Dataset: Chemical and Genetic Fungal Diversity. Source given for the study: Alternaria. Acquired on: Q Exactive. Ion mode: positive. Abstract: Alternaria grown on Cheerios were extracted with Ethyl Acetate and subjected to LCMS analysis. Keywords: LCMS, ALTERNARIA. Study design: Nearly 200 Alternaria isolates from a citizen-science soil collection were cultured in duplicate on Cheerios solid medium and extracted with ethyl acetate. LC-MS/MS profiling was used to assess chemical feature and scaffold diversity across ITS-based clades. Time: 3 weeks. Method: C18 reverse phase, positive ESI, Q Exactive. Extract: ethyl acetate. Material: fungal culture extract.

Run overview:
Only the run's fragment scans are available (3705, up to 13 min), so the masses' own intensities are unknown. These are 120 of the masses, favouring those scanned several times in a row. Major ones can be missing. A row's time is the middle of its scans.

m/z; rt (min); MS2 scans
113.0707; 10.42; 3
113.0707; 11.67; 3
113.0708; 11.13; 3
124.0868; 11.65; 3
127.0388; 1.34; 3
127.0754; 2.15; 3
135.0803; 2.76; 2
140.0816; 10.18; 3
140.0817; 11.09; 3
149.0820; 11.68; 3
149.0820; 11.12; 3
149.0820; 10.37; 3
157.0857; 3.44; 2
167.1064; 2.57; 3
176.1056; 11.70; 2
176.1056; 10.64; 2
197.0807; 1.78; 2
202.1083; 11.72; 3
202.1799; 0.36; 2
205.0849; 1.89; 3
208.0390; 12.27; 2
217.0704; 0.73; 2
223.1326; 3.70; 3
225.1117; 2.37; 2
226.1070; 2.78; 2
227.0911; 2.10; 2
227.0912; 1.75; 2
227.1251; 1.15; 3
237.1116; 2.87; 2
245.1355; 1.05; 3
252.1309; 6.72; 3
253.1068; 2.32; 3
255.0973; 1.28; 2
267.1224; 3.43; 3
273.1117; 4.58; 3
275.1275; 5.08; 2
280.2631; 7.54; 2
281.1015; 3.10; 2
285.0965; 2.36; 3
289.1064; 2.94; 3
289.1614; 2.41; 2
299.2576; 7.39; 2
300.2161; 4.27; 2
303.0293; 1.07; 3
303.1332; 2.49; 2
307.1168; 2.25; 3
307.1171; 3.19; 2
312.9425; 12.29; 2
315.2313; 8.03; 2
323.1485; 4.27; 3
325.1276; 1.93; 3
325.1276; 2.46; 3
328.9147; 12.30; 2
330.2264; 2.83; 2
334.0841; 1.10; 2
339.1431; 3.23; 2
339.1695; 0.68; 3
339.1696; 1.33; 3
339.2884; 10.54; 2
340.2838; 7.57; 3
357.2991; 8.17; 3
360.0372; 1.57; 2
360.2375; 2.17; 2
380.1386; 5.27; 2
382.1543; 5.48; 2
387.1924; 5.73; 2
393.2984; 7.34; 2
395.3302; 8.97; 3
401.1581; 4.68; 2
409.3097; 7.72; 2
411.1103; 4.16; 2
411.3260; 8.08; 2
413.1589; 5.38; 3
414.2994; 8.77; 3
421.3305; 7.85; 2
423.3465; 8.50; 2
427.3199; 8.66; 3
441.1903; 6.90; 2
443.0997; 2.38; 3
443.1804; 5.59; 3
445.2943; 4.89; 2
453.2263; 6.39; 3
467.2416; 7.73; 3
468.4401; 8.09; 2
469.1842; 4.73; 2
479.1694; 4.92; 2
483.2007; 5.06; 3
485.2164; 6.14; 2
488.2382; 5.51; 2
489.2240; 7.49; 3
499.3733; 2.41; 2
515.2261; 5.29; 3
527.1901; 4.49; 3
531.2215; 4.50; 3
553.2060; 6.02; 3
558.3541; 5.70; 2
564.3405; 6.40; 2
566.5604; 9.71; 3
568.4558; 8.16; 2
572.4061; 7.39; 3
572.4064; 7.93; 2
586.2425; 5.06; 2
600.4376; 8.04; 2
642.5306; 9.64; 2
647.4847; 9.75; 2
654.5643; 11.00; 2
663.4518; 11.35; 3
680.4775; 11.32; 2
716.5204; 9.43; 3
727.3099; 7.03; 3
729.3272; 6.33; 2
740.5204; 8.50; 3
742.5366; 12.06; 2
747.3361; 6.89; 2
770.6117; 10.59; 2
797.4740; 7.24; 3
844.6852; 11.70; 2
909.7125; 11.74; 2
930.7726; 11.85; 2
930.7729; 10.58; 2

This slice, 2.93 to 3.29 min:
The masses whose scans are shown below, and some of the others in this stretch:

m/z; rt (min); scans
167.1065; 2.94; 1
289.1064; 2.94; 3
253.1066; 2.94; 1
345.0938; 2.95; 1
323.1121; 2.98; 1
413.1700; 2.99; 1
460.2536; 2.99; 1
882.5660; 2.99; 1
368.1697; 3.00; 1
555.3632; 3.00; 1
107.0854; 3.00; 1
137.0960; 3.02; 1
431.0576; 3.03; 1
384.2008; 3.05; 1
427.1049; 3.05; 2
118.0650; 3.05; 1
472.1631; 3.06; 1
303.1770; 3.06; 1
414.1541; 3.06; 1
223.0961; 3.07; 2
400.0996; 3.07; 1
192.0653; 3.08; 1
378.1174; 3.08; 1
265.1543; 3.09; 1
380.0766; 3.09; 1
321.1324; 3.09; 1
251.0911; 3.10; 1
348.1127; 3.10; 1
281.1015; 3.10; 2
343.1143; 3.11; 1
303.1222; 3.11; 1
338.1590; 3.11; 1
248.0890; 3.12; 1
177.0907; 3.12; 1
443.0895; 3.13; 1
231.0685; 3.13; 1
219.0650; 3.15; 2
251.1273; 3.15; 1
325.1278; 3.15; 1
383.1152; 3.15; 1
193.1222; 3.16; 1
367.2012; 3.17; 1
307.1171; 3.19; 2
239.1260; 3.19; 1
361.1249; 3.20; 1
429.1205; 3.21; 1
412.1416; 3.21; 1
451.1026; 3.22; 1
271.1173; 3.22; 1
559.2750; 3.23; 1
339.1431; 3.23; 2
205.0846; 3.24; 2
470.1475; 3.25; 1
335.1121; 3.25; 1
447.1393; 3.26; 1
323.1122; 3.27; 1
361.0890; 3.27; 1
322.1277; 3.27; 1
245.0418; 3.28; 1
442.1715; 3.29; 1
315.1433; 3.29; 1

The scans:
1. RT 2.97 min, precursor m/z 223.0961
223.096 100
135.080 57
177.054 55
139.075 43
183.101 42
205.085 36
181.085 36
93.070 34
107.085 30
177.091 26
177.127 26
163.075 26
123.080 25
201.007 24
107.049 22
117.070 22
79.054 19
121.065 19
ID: Composition C12H15O4+; not identified further.
Peak formulas, by exact mass:
- 79.054: C6H7+
- 93.070: C7H9+
- 107.049: C7H7O+
- 107.085: C8H11+
- 117.070: C9H9+
- 121.065: C8H9O+
- 123.080: C8H11O+
- 135.080: C9H11O+
- 139.075: C8H11O2+
- 163.075: C10H11O2+
- 177.054: C10H9O3+
- 177.091: C11H13O2+
- 181.085: C10H13O3+
- 205.085: C12H13O3+
- 223.096: C12H15O4+ (precursor)

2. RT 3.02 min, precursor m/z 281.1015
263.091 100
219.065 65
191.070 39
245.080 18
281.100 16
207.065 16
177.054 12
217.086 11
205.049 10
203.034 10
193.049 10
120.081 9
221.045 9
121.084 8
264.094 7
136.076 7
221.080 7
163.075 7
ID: Ion C14H17O6+, likely [M+H]+ of C14H16O6; structure open.
Peak formulas, by exact mass:
- 163.075: C10H11O2+
- 177.054: C10H9O3+
- 191.070: C11H11O3+
- 193.049: C10H9O4+
- 203.034: C11H7O4+
- 205.049: C11H9O4+
- 207.065: C11H11O4+
- 217.086: C13H13O3+
- 219.065: C12H11O4+
- 221.045: C11H9O5+
- 221.080: C12H13O4+
- 245.080: C14H13O4+
- 263.091: C14H15O5+
- 281.100: C14H17O6+ (precursor)

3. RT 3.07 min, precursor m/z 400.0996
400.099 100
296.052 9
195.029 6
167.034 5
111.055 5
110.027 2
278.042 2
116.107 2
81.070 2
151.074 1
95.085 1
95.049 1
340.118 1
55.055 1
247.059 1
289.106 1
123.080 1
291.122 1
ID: Best ion formula, uncertain: C18H19NNaO8+. This ion alone may not settle the call.
Peak formulas, by exact mass:
- 55.055: C4H7+
- 81.070: C6H9+
- 95.049: C6H7O+
- 95.085: C7H11+
- 116.107: C6H14NO+
- 123.080: C8H11O+
- 151.074: C9H11O2+
- 167.034: C8H7O4+
- 195.029: C9H7O5+
- 247.059: C13H11O5+
- 278.042: C14H9NNaO4+
- 289.106: C16H17O5+
- 291.122: C16H19O5+
- 296.052: C14H11NNaO5+
- 400.099: C18H19NNaO8+ (precursor)

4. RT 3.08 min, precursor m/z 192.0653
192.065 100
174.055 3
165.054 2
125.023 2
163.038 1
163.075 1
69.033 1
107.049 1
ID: Ion C10H10NO3+, likely [M+H]+ of C10H9NO3; structure open.
Peak formulas, by exact mass:
- 69.033: C4H5O+
- 107.049: C7H7O+
- 125.023: C6H5O3+
- 163.038: C9H7O3+
- 165.054: C9H9O3+
- 174.055: C10H8NO2+
- 192.065: C10H10NO3+ (precursor)

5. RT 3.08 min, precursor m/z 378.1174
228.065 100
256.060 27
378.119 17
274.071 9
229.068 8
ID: Best ion formula, uncertain: C18H20NO8+.
Peak formulas, by exact mass:
- 228.065: C13H10NO3+
- 256.060: C14H10NO4+
- 274.071: C14H12NO5+
- 378.119: C18H20NO8+ (precursor)

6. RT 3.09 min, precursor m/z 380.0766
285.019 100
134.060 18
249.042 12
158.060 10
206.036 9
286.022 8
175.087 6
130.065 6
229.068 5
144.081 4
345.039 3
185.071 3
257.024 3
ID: Ion C14H20Cl2N3O5+, likely [M+NH4]+ of C14H16Cl2N2O5; structure open.
Chance of each structure for C14H16Cl2N2O5 [M+NH4]+:
- CC(=O)OCC(NC(=O)C(Cl)Cl)C(O)c1ccc(C(N)=O)cc1 (in silico) 0.13
- CC(=O)OCC(NC(=O)C(Cl)Cl)C(O)c1ccc(NC=O)cc1 (in silico) 0.03
- other 0.84
Peak formulas, by exact mass:
- 130.065: C9H8N+
- 134.060: C8H8NO+
- 158.060: C10H8NO+
- 175.087: C10H11N2O+
- 206.036: C11H9ClNO+
- 249.042: C12H10ClN2O2+
- 285.019: C12H11Cl2N2O2+

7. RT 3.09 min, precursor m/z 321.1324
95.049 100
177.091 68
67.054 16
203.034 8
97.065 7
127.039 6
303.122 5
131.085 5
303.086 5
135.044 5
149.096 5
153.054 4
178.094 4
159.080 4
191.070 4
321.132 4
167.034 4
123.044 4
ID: Ion C17H21O6+, likely [M+H]+ of C17H20O6; structure open.
Peak formulas, by exact mass:
- 67.054: C5H7+
- 95.049: C6H7O+
- 97.065: C6H9O+
- 127.039: C6H7O3+
- 131.085: C10H11+
- 135.044: C8H7O2+
- 149.096: C10H13O+
- 153.054: C8H9O3+
- 159.080: C11H11O+
- 167.034: C8H7O4+
- 177.091: C11H13O2+
- 191.070: C11H11O3+
- 203.034: C11H7O4+
- 303.122: C17H19O5+
- 321.132: C17H21O6+ (precursor)

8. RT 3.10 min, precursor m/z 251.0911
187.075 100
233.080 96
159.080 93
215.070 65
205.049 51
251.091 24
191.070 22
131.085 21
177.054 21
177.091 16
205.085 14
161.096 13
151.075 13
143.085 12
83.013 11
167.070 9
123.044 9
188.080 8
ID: Likely Citrinin, CC1=C2C(=COC(C)C2C)C(=O)C(C(=O)O)=C1O (C13H14O5, [M+H]+).
Chance of each structure for C13H14O5 [M+H]+:
- Citrinin, CC1=C2C(=COC(C)C2C)C(=O)C(C(=O)O)=C1O 0.79
- other 0.21
Peak formulas, by exact mass:
- 83.013: C4H3O2+
- 123.044: C7H7O2+
- 131.085: C10H11+
- 143.085: C11H11+
- 151.075: C9H11O2+
- 159.080: C11H11O+
- 161.096: C11H13O+
- 167.070: C9H11O3+
- 177.054: C10H9O3+
- 177.091: C11H13O2+
- 187.075: C12H11O2+
- 191.070: C11H11O3+
- 205.049: C11H9O4+
- 205.085: C12H13O3+
- 215.070: C13H11O3+
- 233.080: C13H13O4+
- 251.091: C13H15O5+ (precursor)

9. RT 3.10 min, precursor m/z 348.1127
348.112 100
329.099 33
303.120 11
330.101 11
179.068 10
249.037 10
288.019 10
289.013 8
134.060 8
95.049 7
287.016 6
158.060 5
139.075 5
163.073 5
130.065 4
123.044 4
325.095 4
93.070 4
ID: By mass alone: 130.065 C9H8N+, 123.044 C7H7O2+, 95.049 C6H7O+, 93.070 C7H9+. No formula scored well. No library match.

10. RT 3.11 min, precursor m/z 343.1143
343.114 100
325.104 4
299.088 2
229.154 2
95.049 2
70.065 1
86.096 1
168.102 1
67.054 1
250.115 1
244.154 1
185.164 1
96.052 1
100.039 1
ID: Elutes with scan 7, and the two masses fit one molecule, C17H20O6, as [M+H]+ there and [M+Na]+ here. From this scan alone: Precursor loses H2O to 325.104. By mass alone: 100.039 C4H6NO2+, 95.049 C6H7O+, 86.096 C5H12N+, 70.065 C4H8N+, 67.054 C5H7+. Often a marker: 86.096 (leucine or isoleucine immonium), 70.065 (proline immonium); isomers are possible. No formula scored well. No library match.

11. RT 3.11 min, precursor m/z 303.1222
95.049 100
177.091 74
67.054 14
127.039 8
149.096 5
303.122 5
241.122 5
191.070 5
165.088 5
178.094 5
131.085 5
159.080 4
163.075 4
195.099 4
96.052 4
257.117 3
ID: Elutes with scan 7, and the two masses fit one molecule, C17H20O6, as [M+H]+ there and [M+H-H2O]+ here. The ion is then C17H19O5+.
Peak formulas, by exact mass:
- 67.054: C5H7+
- 95.049: C6H7O+
- 127.039: C6H7O3+
- 131.085: C10H11+
- 149.096: C10H13O+
- 159.080: C11H11O+
- 163.075: C10H11O2+
- 177.091: C11H13O2+
- 191.070: C11H11O3+
- 241.122: C16H17O2+
- 303.122: C17H19O5+ (precursor)

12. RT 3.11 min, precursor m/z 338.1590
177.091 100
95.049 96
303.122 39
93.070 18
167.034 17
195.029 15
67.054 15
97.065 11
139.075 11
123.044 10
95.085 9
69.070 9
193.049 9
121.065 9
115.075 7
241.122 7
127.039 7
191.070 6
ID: Appears at about the same time as scan 7, and together they fit one molecule, C17H20O6, as [M+H]+ there and [M+NH4]+ here. The ion is then C17H24NO6+.
Peak formulas, by exact mass:
- 67.054: C5H7+
- 69.070: C5H9+
- 93.070: C7H9+
- 95.049: C6H7O+
- 95.085: C7H11+
- 97.065: C6H9O+
- 115.075: C6H11O2+
- 121.065: C8H9O+
- 123.044: C7H7O2+
- 127.039: C6H7O3+
- 139.075: C8H11O2+
- 167.034: C8H7O4+
- 177.091: C11H13O2+
- 191.070: C11H11O3+
- 193.049: C10H9O4+
- 195.029: C9H7O5+
- 241.122: C16H17O2+
- 303.122: C17H19O5+

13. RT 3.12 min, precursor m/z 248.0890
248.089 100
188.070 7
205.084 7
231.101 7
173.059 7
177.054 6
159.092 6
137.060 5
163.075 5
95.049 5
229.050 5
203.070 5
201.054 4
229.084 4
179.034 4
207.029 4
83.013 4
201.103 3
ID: Ion C11H15NNaO4+, likely [M+Na]+ of C11H15NO4; structure open.
Peak formulas, by exact mass:
- 83.013: C4H3O2+
- 95.049: C6H7O+
- 137.060: C8H9O2+
- 163.075: C10H11O2+
- 173.059: C11H9O2+
- 177.054: C10H9O3+
- 179.034: C9H7O4+
- 188.070: C11H10NO2+
- 205.084: C10H14NaO3+
- 248.089: C11H15NNaO4+ (precursor)

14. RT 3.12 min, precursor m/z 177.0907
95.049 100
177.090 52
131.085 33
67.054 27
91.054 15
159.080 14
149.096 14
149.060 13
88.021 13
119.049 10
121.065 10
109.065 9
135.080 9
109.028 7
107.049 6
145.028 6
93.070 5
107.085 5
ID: Composition C11H13O2+; not identified further. May be an in-source fragment.
Peak formulas, by exact mass:
- 67.054: C5H7+
- 91.054: C7H7+
- 93.070: C7H9+
- 95.049: C6H7O+
- 107.049: C7H7O+
- 107.085: C8H11+
- 109.028: C6H5O2+
- 109.065: C7H9O+
- 119.049: C8H7O+
- 121.065: C8H9O+
- 131.085: C10H11+
- 135.080: C9H11O+
- 149.060: C9H9O2+
- 149.096: C10H13O+
- 159.080: C11H11O+
- 177.090: C11H13O2+ (precursor)

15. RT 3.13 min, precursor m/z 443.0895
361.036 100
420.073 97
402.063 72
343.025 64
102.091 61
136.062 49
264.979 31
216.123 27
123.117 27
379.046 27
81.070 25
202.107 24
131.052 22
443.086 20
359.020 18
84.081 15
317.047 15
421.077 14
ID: By mass alone: 136.062 C5H6N5+, 123.117 C9H15+, 102.091 C5H12NO+, 84.081 C5H10N+, 81.070 C6H9+. Often a marker: 136.062 (protonated adenine), 84.081 (lysine or pipecolate immonium); isomers are possible. No formula scored well. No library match.

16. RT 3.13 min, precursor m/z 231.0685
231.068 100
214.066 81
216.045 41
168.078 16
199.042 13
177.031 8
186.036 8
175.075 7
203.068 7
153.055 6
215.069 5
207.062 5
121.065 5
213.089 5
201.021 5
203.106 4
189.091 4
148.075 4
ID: Ion C10H15O4S+, likely [M+H]+ of C10H14O4S; structure open.
Chance of each structure for C10H14O4S [M+H]+:
- 1,2,3-trimethoxy-5-methylsulfinylbenzene, COc1cc(S(C)=O)cc(OC)c1OC 0.14
- COc1cc(OC)c([S+](C)[O-])cc1OC (in silico) 0.09
- COc1cc([S+](C)[O-])c(C)c(O)c1OC (in silico) 0.03
- other 0.74
Peak formulas, by exact mass:
- 121.065: C8H9O+
- 153.055: C8H9O3+
- 168.078: C9H12O3+•
- 199.042: C9H11O3S+
- 201.021: C8H9O4S+
- 214.066: C10H14O3S+•
- 216.045: C9H12O4S+•
- 231.068: C10H15O4S+ (precursor)

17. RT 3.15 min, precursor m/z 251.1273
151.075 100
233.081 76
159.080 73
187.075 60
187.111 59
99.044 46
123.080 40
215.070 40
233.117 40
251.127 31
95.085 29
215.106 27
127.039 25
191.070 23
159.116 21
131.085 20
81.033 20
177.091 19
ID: Ion C14H19O4+, likely [M+H]+ of C14H18O4; structure open.
Peak formulas, by exact mass:
- 81.033: C5H5O+
- 95.085: C7H11+
- 99.044: C5H7O2+
- 123.080: C8H11O+
- 127.039: C6H7O3+
- 131.085: C10H11+
- 151.075: C9H11O2+
- 159.080: C11H11O+
- 159.116: C12H15+
- 177.091: C11H13O2+
- 187.075: C12H11O2+
- 187.111: C13H15O+
- 191.070: C11H11O3+
- 215.106: C14H15O2+
- 233.117: C14H17O3+
- 251.127: C14H19O4+ (precursor)

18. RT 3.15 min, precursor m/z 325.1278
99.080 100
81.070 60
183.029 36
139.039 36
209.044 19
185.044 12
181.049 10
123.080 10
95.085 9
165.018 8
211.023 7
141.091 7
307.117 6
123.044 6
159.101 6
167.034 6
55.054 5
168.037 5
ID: Ion C16H21O7+, likely [M+H]+ of C16H20O7; structure open.
Peak formulas, by exact mass:
- 55.054: C4H7+
- 81.070: C6H9+
- 95.085: C7H11+
- 99.080: C6H11O+
- 123.044: C7H7O2+
- 123.080: C8H11O+
- 139.039: C7H7O3+
- 141.091: C8H13O2+
- 159.101: C8H15O3+
- 165.018: C8H5O4+
- 167.034: C8H7O4+
- 181.049: C9H9O4+
- 183.029: C8H7O5+
- 185.044: C8H9O5+
- 209.044: C10H9O5+
- 211.023: C9H7O6+
- 307.117: C16H19O6+

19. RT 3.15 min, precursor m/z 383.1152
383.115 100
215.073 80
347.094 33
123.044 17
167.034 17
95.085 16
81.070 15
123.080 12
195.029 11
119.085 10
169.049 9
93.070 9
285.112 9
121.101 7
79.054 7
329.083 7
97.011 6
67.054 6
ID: Ion C18H23O7S+, likely [M+H]+ of C18H22O7S; structure open. Class: Macrolides and analogues.
Chance of each structure for C18H22O7S [M+H]+:
- CC1CCCC(SCC(=O)O)CC(=O)c2c(O)cc(O)cc2CC(=O)O1 (in silico) 0.09
- CC1CC(C)OC(=O)c2c(O)cc(O)cc2CSCC(=O)C(=O)C(O)C1 0.04
- other 0.87
Peak formulas, by exact mass:
- 67.054: C5H7+
- 79.054: C6H7+
- 81.070: C6H9+
- 93.070: C7H9+
- 95.085: C7H11+
- 97.011: C5H5S+
- 119.085: C9H11+
- 121.101: C9H13+
- 123.044: C7H7O2+
- 123.080: C8H11O+
- 167.034: C8H7O4+
- 169.049: C8H9O4+
- 195.029: C9H7O5+
- 215.073: C10H15O3S+
- 285.112: C17H17O4+
- 329.083: C18H17O4S+
- 347.094: C18H19O5S+
- 383.115: C18H23O7S+ (precursor)

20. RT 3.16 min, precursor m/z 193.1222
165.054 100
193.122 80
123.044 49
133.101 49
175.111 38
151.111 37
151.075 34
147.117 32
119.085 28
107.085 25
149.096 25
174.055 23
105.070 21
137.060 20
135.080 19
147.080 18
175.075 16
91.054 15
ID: Composition C12H17O2+; not identified further.
Chance of each structure:
- Jasmonic acid, CCC=CCC1C(=O)CCC1CC(=O)O as [M+H-H2O]+ 0.16
- sedanonic acid lactone, CCCC=C1OC(=O)C2=C1CCCC2 as [M+H]+ 0.03
- other 0.81
Peak formulas, by exact mass:
- 91.054: C7H7+
- 105.070: C8H9+
- 107.085: C8H11+
- 119.085: C9H11+
- 123.044: C7H7O2+
- 133.101: C10H13+
- 135.080: C9H11O+
- 137.060: C8H9O2+
- 147.080: C10H11O+
- 147.117: C11H15+
- 149.096: C10H13O+
- 151.075: C9H11O2+
- 151.111: C10H15O+
- 175.111: C12H15O+
- 193.122: C12H17O2+ (precursor)

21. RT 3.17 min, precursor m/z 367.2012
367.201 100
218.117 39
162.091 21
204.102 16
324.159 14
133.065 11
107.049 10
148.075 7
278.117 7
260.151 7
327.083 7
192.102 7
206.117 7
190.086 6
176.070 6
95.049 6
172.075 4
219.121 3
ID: Ion C22H27N2O3+, likely [M+H]+ of C22H26N2O3; structure open.
Peak formulas, by exact mass:
- 95.049: C6H7O+
- 107.049: C7H7O+
- 133.065: C9H9O+
- 148.075: C9H10NO+
- 162.091: C10H12NO+
- 172.075: C11H10NO+
- 176.070: C10H10NO2+
- 190.086: C11H12NO2+
- 192.102: C11H14NO2+
- 204.102: C12H14NO2+
- 206.117: C12H16NO2+
- 218.117: C13H16NO2+
- 260.151: C15H20N2O2+•
- 278.117: C18H16NO2+
- 324.159: C20H22NO3+
- 367.201: C22H27N2O3+ (precursor)

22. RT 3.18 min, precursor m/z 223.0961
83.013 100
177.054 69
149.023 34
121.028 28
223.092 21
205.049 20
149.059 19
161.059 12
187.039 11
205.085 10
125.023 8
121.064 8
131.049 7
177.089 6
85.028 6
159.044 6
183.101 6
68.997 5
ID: Composition C12H15O4+; not identified further.
Peak formulas, by exact mass:
- 68.997: C3HO2+
- 83.013: C4H3O2+
- 85.028: C4H5O2+
- 121.028: C7H5O2+
- 121.064: C8H9O+
- 125.023: C6H5O3+
- 131.049: C9H7O+
- 149.023: C8H5O3+
- 149.059: C9H9O2+
- 159.044: C10H7O2+
- 161.059: C10H9O2+
- 177.054: C10H9O3+
- 205.085: C12H13O3+

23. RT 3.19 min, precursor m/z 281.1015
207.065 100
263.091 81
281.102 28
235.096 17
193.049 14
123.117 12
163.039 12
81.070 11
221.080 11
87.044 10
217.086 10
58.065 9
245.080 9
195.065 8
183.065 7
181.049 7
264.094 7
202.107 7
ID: Composition C14H17O6+; not identified further.
Peak formulas, by exact mass:
- 81.070: C6H9+
- 87.044: C4H7O2+
- 163.039: C9H7O3+
- 181.049: C9H9O4+
- 183.065: C9H11O4+
- 193.049: C10H9O4+
- 195.065: C10H11O4+
- 207.065: C11H11O4+
- 217.086: C13H13O3+
- 221.080: C12H13O4+
- 235.096: C13H15O4+
- 245.080: C14H13O4+
- 263.091: C14H15O5+
- 281.102: C14H17O6+ (precursor)

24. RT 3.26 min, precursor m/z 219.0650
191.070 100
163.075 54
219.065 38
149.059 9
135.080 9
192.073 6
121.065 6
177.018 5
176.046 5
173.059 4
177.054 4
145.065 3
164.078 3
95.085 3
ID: Composition C12H11O4+; not identified further.
Peak formulas, by exact mass:
- 121.065: C8H9O+
- 135.080: C9H11O+
- 149.059: C9H9O2+
- 163.075: C10H11O2+
- 173.059: C11H9O2+
- 177.018: C9H5O4+
- 191.070: C11H11O3+
- 219.065: C12H11O4+ (precursor)

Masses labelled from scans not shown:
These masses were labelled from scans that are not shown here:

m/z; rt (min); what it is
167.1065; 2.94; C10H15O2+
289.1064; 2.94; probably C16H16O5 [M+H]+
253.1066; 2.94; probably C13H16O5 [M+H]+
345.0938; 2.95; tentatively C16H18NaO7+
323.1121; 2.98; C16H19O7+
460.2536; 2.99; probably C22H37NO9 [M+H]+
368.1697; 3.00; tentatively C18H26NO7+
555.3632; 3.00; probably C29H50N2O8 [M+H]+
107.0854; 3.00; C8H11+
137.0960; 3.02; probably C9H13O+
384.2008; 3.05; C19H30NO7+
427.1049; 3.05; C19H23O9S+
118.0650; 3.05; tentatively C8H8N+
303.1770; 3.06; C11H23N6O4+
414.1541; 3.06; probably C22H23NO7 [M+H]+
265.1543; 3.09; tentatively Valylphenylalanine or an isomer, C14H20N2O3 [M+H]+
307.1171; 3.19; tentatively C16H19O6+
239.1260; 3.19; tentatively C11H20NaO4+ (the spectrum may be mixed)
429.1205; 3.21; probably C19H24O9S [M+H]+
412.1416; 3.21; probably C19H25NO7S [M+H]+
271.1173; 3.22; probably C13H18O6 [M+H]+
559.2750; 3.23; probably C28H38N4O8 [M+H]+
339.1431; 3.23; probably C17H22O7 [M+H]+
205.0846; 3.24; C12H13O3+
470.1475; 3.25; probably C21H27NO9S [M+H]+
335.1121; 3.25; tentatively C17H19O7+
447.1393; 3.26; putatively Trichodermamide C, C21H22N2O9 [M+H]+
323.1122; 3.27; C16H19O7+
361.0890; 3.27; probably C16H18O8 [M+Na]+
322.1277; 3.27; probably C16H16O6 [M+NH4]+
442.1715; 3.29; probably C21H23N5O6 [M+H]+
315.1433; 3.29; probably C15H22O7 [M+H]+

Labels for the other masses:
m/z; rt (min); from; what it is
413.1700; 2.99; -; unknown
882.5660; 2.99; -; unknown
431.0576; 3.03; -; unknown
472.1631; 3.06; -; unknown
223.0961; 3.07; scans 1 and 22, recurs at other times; C12H15O4+ (perhaps background, or a peak's tail)
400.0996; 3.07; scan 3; tentatively C18H19NNaO8+
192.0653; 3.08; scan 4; probably C10H9NO3 [M+H]+
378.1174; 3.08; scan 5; tentatively C18H20NO8+
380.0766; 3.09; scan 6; probably C14H16Cl2N2O5 [M+NH4]+
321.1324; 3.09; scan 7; probably C17H20O6 [M+H]+
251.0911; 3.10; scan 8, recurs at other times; likely Citrinin, C13H14O5 [M+H]+ (perhaps background, or a peak's tail)
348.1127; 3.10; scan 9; unknown
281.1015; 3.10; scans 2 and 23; probably C14H16O6 [M+H]+
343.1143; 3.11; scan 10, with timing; probably [M+Na]+ of the molecule that gives 321.1324 (C17H20O6)
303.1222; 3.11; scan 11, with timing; probably [M+H-H2O]+ of the molecule that gives 321.1324 (C17H20O6)
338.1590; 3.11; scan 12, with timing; probably [M+NH4]+ of the molecule that gives 321.1324 (C17H20O6)
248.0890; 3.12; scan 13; probably C11H15NO4 [M+Na]+
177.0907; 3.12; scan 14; C11H13O2+
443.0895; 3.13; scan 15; unknown
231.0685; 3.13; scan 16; probably C10H14O4S [M+H]+
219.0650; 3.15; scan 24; C12H11O4+
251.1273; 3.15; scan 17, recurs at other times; probably C14H18O4 [M+H]+ (perhaps background, or a peak's tail)
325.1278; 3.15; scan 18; probably C16H20O7 [M+H]+
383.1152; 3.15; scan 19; probably C18H22O7S [M+H]+
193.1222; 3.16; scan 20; C12H17O2+
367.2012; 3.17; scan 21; probably C22H26N2O3 [M+H]+
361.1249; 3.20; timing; probably [M+Na]+ of the molecule that gives 339.1431 (C17H22O7)
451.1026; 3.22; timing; probably [M+Na]+ of the molecule that gives 429.1205 (C19H24O9S)
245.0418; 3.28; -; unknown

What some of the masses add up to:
- At 3.09 min, 4 masses probably come from one molecule, C17H20O6: 321.1324 [M+H]+, 343.1143 [M+Na]+, 338.1590 [M+NH4]+ and 303.1222 [M+H-H2O]+.
- At 3.21 min, 2 masses probably come from one molecule, C19H24O9S: 429.1205 [M+H]+ and 451.1026 [M+Na]+.
- At 3.23 min, 2 masses probably come from one molecule, C17H22O7: 339.1431 [M+H]+ and 361.1249 [M+Na]+.